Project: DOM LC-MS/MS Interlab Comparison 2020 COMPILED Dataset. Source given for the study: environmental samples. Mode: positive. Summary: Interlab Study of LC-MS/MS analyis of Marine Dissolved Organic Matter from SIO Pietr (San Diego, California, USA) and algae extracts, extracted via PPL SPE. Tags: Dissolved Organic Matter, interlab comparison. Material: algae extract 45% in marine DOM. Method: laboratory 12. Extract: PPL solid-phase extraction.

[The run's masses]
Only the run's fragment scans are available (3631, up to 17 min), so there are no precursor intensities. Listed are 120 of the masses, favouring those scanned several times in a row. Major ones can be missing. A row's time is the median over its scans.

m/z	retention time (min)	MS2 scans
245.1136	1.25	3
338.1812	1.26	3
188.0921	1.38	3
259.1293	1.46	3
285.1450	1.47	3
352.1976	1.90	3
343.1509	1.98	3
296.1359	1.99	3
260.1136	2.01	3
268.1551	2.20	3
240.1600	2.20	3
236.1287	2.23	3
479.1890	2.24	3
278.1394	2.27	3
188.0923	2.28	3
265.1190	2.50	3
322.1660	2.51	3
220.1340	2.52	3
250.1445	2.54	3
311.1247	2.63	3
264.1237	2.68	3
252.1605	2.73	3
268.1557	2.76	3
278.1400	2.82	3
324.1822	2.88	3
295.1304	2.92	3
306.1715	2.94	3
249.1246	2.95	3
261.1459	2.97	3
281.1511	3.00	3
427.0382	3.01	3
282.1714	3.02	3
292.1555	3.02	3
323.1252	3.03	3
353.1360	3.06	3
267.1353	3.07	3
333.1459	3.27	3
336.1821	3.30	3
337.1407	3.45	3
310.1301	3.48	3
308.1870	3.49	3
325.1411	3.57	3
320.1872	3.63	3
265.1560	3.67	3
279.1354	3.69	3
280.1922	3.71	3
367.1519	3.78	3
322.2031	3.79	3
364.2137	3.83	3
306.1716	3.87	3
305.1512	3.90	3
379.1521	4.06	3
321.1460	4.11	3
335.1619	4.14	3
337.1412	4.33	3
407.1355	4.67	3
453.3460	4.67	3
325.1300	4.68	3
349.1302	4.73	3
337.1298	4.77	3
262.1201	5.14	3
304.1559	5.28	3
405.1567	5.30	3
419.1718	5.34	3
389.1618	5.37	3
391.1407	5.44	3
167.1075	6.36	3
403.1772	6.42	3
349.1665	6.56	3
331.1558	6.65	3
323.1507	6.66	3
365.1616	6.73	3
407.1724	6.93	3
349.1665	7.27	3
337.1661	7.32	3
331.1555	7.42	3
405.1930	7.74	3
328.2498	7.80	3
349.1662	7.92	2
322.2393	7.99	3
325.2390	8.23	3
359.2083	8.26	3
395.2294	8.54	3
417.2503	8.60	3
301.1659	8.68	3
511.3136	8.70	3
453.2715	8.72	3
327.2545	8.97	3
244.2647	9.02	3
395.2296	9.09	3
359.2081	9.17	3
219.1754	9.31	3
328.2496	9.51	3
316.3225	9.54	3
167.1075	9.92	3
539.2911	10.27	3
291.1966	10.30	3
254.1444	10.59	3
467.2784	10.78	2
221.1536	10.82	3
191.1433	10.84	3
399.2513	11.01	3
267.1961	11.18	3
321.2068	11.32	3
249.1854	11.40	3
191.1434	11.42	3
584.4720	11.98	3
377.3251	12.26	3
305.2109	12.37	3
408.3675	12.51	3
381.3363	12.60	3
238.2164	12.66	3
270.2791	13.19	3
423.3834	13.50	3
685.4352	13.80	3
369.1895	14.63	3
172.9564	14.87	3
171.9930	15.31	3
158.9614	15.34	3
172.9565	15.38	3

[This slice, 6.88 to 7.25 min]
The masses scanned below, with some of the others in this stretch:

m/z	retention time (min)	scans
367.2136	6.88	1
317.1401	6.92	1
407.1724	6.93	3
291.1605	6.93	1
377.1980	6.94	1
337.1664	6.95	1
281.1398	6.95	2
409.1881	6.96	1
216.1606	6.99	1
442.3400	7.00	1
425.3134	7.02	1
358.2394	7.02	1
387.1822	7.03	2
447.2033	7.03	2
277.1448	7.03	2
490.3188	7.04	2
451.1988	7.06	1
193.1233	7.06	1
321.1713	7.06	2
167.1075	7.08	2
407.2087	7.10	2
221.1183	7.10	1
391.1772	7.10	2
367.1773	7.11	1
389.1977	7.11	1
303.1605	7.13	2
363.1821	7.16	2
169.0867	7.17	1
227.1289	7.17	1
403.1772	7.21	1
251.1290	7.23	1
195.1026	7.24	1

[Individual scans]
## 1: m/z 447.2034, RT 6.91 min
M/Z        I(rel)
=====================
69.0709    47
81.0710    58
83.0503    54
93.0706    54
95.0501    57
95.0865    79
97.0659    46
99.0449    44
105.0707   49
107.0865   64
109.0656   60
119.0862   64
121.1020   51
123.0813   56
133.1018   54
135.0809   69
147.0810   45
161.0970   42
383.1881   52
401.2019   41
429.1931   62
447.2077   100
Losses from the precursor: H2O to 429.1931, CH2O2 + H2O to 383.1881. Ion C24H31O8+, likely [M+H]+ of C24H30O8; structure open.

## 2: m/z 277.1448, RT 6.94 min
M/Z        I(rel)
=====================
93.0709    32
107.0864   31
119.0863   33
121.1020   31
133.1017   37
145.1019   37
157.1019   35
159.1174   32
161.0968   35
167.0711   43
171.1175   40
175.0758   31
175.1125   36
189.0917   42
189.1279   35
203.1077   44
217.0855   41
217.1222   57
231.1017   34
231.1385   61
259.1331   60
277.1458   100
Ion formula C16H21O4+; adduct and structure open.

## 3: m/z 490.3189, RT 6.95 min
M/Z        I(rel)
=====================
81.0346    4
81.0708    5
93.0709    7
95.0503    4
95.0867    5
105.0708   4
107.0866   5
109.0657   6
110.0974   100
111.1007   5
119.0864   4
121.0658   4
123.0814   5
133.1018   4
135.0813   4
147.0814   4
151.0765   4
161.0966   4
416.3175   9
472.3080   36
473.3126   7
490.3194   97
Ion formula C28H44NO6+; adduct and structure open.

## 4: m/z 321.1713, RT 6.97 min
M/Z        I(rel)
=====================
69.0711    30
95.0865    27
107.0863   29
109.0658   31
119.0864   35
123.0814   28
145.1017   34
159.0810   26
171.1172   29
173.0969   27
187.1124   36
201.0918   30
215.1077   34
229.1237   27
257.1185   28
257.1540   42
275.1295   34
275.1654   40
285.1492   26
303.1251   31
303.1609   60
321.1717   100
Ion C18H25O5+, likely [M+H]+ of C18H24O5; structure open.

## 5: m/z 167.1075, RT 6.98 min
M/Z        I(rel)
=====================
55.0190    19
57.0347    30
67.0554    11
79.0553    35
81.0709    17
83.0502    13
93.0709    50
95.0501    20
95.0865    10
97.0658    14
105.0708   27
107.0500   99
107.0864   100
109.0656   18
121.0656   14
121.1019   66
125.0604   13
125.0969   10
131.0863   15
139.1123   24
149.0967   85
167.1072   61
Ion C10H15O2+, likely [M+H]+ of C10H14O2; structure open.

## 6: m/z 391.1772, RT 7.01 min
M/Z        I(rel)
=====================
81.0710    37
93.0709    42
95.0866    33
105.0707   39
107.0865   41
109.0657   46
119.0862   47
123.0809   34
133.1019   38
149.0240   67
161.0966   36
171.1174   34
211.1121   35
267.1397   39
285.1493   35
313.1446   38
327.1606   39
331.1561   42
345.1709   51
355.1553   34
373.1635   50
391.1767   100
Losses from the precursor: CH2O2 to 345.1709, C2H4O2 to 331.1561, CH2O2 + H2O to 327.1606, C6H12O6 to 211.1121. Ion C21H27O7+, likely [M+H]+ of C21H26O7; structure open.
Candidates for C21H26O7 [M+H]+, with the chance of each: COC1=CC(O)C2CC3OC(=O)CC4C(C)=C(OC)C(=O)C(C2(C)C1=O)C34C (10%); COC1=C(C)C2C(O)C(=O)OC3CC4C(C)C=C(O)C(=O)C4(C)C(C1=O)C32C (4%); COC1=CCC2CC3OC(=O)CC4(O)C(C)=C(OC)C(=O)C(C2(C)C1=O)C34C (in silico) (3%); something else (83%)

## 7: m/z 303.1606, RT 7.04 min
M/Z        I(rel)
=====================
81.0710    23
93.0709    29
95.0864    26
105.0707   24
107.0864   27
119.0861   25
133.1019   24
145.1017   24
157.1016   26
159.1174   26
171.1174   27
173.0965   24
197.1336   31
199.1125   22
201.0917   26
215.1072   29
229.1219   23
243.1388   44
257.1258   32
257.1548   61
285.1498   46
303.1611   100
Ion formula C18H23O4+; adduct and structure open.

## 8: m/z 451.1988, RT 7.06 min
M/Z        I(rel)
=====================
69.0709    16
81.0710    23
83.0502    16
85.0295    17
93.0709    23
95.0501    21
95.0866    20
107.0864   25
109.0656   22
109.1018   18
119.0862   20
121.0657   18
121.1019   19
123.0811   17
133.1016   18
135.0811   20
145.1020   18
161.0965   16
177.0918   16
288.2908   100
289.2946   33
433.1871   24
Losses from the precursor: H2O to 433.1871. Ion C23H31O9+, likely [M+H]+ of C23H30O9; structure open.

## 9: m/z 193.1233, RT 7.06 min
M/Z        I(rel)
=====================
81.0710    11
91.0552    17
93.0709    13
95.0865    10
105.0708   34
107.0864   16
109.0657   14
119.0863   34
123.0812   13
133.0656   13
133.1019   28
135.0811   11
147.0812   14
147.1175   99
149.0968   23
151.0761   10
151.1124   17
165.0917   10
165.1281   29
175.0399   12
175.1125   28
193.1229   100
Ion formula C12H17O2+; adduct and structure open.

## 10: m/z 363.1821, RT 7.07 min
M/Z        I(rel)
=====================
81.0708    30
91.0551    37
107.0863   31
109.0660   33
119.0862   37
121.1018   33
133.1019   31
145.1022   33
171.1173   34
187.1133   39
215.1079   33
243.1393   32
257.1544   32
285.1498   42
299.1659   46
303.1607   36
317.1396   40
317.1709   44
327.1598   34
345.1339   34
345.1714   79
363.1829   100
Losses from the precursor: H2O to 345.1714, C2H6O to 317.1396, C2H4O2 to 303.1607, CH2O2 + H2O to 299.1659. Ion C20H27O6+, likely [M+H]+ of C20H26O6; structure open.

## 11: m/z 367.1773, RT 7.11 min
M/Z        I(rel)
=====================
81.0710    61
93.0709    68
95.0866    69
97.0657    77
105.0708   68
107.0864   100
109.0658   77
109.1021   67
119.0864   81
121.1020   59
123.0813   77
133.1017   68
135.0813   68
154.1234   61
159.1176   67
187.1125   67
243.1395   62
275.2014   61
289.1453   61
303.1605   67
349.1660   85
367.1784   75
Ion C19H27O7+, likely [M+H]+ of C19H26O7; structure open.

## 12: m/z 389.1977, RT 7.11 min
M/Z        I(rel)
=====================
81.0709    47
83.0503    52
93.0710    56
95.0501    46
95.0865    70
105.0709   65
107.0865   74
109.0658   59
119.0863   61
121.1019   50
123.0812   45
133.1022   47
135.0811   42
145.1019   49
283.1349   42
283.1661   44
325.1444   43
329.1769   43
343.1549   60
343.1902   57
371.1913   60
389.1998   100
Losses from the precursor: C2H6O to 343.1549, C2H4O2 to 329.1769. Ion C22H29O6+, likely [M+H]+ of C22H28O6; structure open.

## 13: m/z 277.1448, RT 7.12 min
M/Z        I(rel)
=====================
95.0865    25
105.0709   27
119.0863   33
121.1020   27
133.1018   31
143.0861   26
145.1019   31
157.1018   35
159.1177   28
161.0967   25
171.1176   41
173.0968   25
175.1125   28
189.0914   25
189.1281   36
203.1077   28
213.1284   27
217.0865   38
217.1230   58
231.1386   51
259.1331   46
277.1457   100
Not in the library, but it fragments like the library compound (CC(C(=O)O)=C1CCC2(C)CCC(=O)C(C)C2C1=O) offset by +12.0000 = +C. Formula C16H20O4, [M+H]+. The formula is firmer than the structure.

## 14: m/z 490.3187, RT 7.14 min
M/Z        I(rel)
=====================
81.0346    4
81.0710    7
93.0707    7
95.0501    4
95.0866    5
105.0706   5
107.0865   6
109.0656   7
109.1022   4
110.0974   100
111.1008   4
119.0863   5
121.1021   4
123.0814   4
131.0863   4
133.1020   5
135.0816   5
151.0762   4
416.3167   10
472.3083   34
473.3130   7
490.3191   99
Ion formula C28H44NO6+; adduct and structure open.

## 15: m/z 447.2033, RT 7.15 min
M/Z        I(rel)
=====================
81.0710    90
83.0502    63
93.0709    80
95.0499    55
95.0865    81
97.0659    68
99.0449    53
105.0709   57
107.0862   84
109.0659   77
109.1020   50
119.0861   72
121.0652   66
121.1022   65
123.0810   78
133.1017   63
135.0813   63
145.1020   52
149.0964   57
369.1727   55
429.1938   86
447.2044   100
Losses from the precursor: H2O to 429.1938. Ion C24H31O8+, likely [M+H]+ of C24H30O8; structure open.

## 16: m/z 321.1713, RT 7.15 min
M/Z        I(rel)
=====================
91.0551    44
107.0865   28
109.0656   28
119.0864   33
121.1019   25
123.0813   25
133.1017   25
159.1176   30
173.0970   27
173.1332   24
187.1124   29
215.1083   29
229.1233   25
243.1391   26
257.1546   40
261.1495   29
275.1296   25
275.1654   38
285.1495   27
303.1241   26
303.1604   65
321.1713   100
Ion formula C18H25O5+; adduct and structure open.

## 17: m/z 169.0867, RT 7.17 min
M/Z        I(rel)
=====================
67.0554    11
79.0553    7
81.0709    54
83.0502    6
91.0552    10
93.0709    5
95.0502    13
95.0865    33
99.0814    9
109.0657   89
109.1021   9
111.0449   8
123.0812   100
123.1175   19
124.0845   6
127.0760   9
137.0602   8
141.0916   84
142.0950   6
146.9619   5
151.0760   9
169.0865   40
Ion formula C9H13O3+; adduct and structure open.
Candidates, with the chance of each: 4,7-dioxononanoic acid, CCC(=O)CCC(=O)CCC(=O)O as [M+H-H2O]+ (7%); Epoxyoxophorone, CC1(C)CC(=O)C2OC2(C)C1=O as [M+H]+ (4%); something else (89%)

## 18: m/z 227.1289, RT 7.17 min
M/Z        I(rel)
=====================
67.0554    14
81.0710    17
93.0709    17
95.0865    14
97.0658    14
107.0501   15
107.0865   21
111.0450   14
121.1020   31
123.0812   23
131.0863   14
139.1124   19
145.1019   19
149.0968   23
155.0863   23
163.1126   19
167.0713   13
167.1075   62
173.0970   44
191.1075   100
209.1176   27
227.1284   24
Ion C12H19O4+, likely [M+H]+ of C12H18O4; structure open.

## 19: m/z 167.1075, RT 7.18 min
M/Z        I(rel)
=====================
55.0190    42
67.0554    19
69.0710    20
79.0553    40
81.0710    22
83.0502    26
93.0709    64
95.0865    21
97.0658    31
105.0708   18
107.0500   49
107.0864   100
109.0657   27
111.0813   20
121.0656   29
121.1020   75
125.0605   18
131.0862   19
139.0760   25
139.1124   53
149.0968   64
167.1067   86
Ion formula C10H15O2+; adduct and structure open.

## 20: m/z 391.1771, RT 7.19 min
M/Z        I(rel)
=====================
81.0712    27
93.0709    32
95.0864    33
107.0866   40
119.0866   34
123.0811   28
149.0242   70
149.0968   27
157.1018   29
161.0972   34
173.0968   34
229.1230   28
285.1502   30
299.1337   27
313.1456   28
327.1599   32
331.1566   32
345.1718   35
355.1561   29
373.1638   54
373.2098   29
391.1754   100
Ion C21H27O7+, likely [M+H]+ of C21H26O7; structure open. Likely class: Prenol lipids.

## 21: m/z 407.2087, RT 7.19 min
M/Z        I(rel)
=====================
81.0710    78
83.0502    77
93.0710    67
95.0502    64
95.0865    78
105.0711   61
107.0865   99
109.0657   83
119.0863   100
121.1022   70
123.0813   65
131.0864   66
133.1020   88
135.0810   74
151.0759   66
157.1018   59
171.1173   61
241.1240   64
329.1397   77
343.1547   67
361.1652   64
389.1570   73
Ion C22H31O7+, likely [M+H]+ of C22H30O7; structure open.

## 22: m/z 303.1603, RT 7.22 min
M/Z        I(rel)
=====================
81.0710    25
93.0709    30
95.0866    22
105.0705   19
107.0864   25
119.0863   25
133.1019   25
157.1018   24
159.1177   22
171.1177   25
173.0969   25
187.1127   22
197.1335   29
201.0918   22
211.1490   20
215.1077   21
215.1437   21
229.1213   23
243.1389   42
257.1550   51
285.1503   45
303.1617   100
Ion formula C18H23O4+; adduct and structure open.

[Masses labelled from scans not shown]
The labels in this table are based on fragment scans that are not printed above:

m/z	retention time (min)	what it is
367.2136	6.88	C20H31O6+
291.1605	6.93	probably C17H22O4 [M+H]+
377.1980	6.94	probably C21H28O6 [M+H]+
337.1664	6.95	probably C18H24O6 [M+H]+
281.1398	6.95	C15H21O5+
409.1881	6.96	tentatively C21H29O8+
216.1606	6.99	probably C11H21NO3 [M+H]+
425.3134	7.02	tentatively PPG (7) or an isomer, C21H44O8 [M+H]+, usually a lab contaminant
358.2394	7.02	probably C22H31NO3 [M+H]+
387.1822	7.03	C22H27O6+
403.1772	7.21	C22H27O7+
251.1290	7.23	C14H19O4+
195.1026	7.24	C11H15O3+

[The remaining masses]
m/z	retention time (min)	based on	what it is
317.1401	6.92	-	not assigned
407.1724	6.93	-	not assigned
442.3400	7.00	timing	probably [M+NH4]+ of the molecule that gives 425.3134 (tentatively PPG (7) or an isomer), usually a lab contaminant
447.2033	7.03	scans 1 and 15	probably C24H30O8 [M+H]+
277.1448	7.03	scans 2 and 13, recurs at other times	probably C16H20O4 [M+H]+ (perhaps background, or a peak's tail)
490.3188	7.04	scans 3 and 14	C28H44NO6+
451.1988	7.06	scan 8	probably C23H30O9 [M+H]+
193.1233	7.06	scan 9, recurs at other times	C12H17O2+ (perhaps background, or a peak's tail)
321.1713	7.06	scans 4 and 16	probably C18H24O5 [M+H]+
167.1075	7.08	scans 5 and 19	probably C10H14O2 [M+H]+
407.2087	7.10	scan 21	probably C22H30O7 [M+H]+
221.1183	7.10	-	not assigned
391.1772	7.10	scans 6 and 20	probably C21H26O7 [M+H]+
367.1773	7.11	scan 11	probably C19H26O7 [M+H]+
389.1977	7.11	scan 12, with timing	probably [M+H-H2O]+ of the molecule that gives 407.2087 (C22H30O7)
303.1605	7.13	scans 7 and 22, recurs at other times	C18H23O4+ (perhaps background, or a peak's tail)
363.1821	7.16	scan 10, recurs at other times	probably C20H26O6 [M+H]+ (perhaps background, or a peak's tail)
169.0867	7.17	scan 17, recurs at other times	C9H13O3+ (perhaps background, or a peak's tail)
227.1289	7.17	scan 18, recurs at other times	probably C12H18O4 [M+H]+ (perhaps background, or a peak's tail)

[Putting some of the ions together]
- At 7.02 min, 2 masses probably come from one molecule, tentatively PPG (7) or an isomer (C21H44O8), usually a lab contaminant: 425.3134 [M+H]+ and 442.3400 [M+NH4]+.
- At 7.10 min, 2 masses probably come from one molecule, C22H30O7: 407.2087 [M+H]+ and 389.1977 [M+H-H2O]+.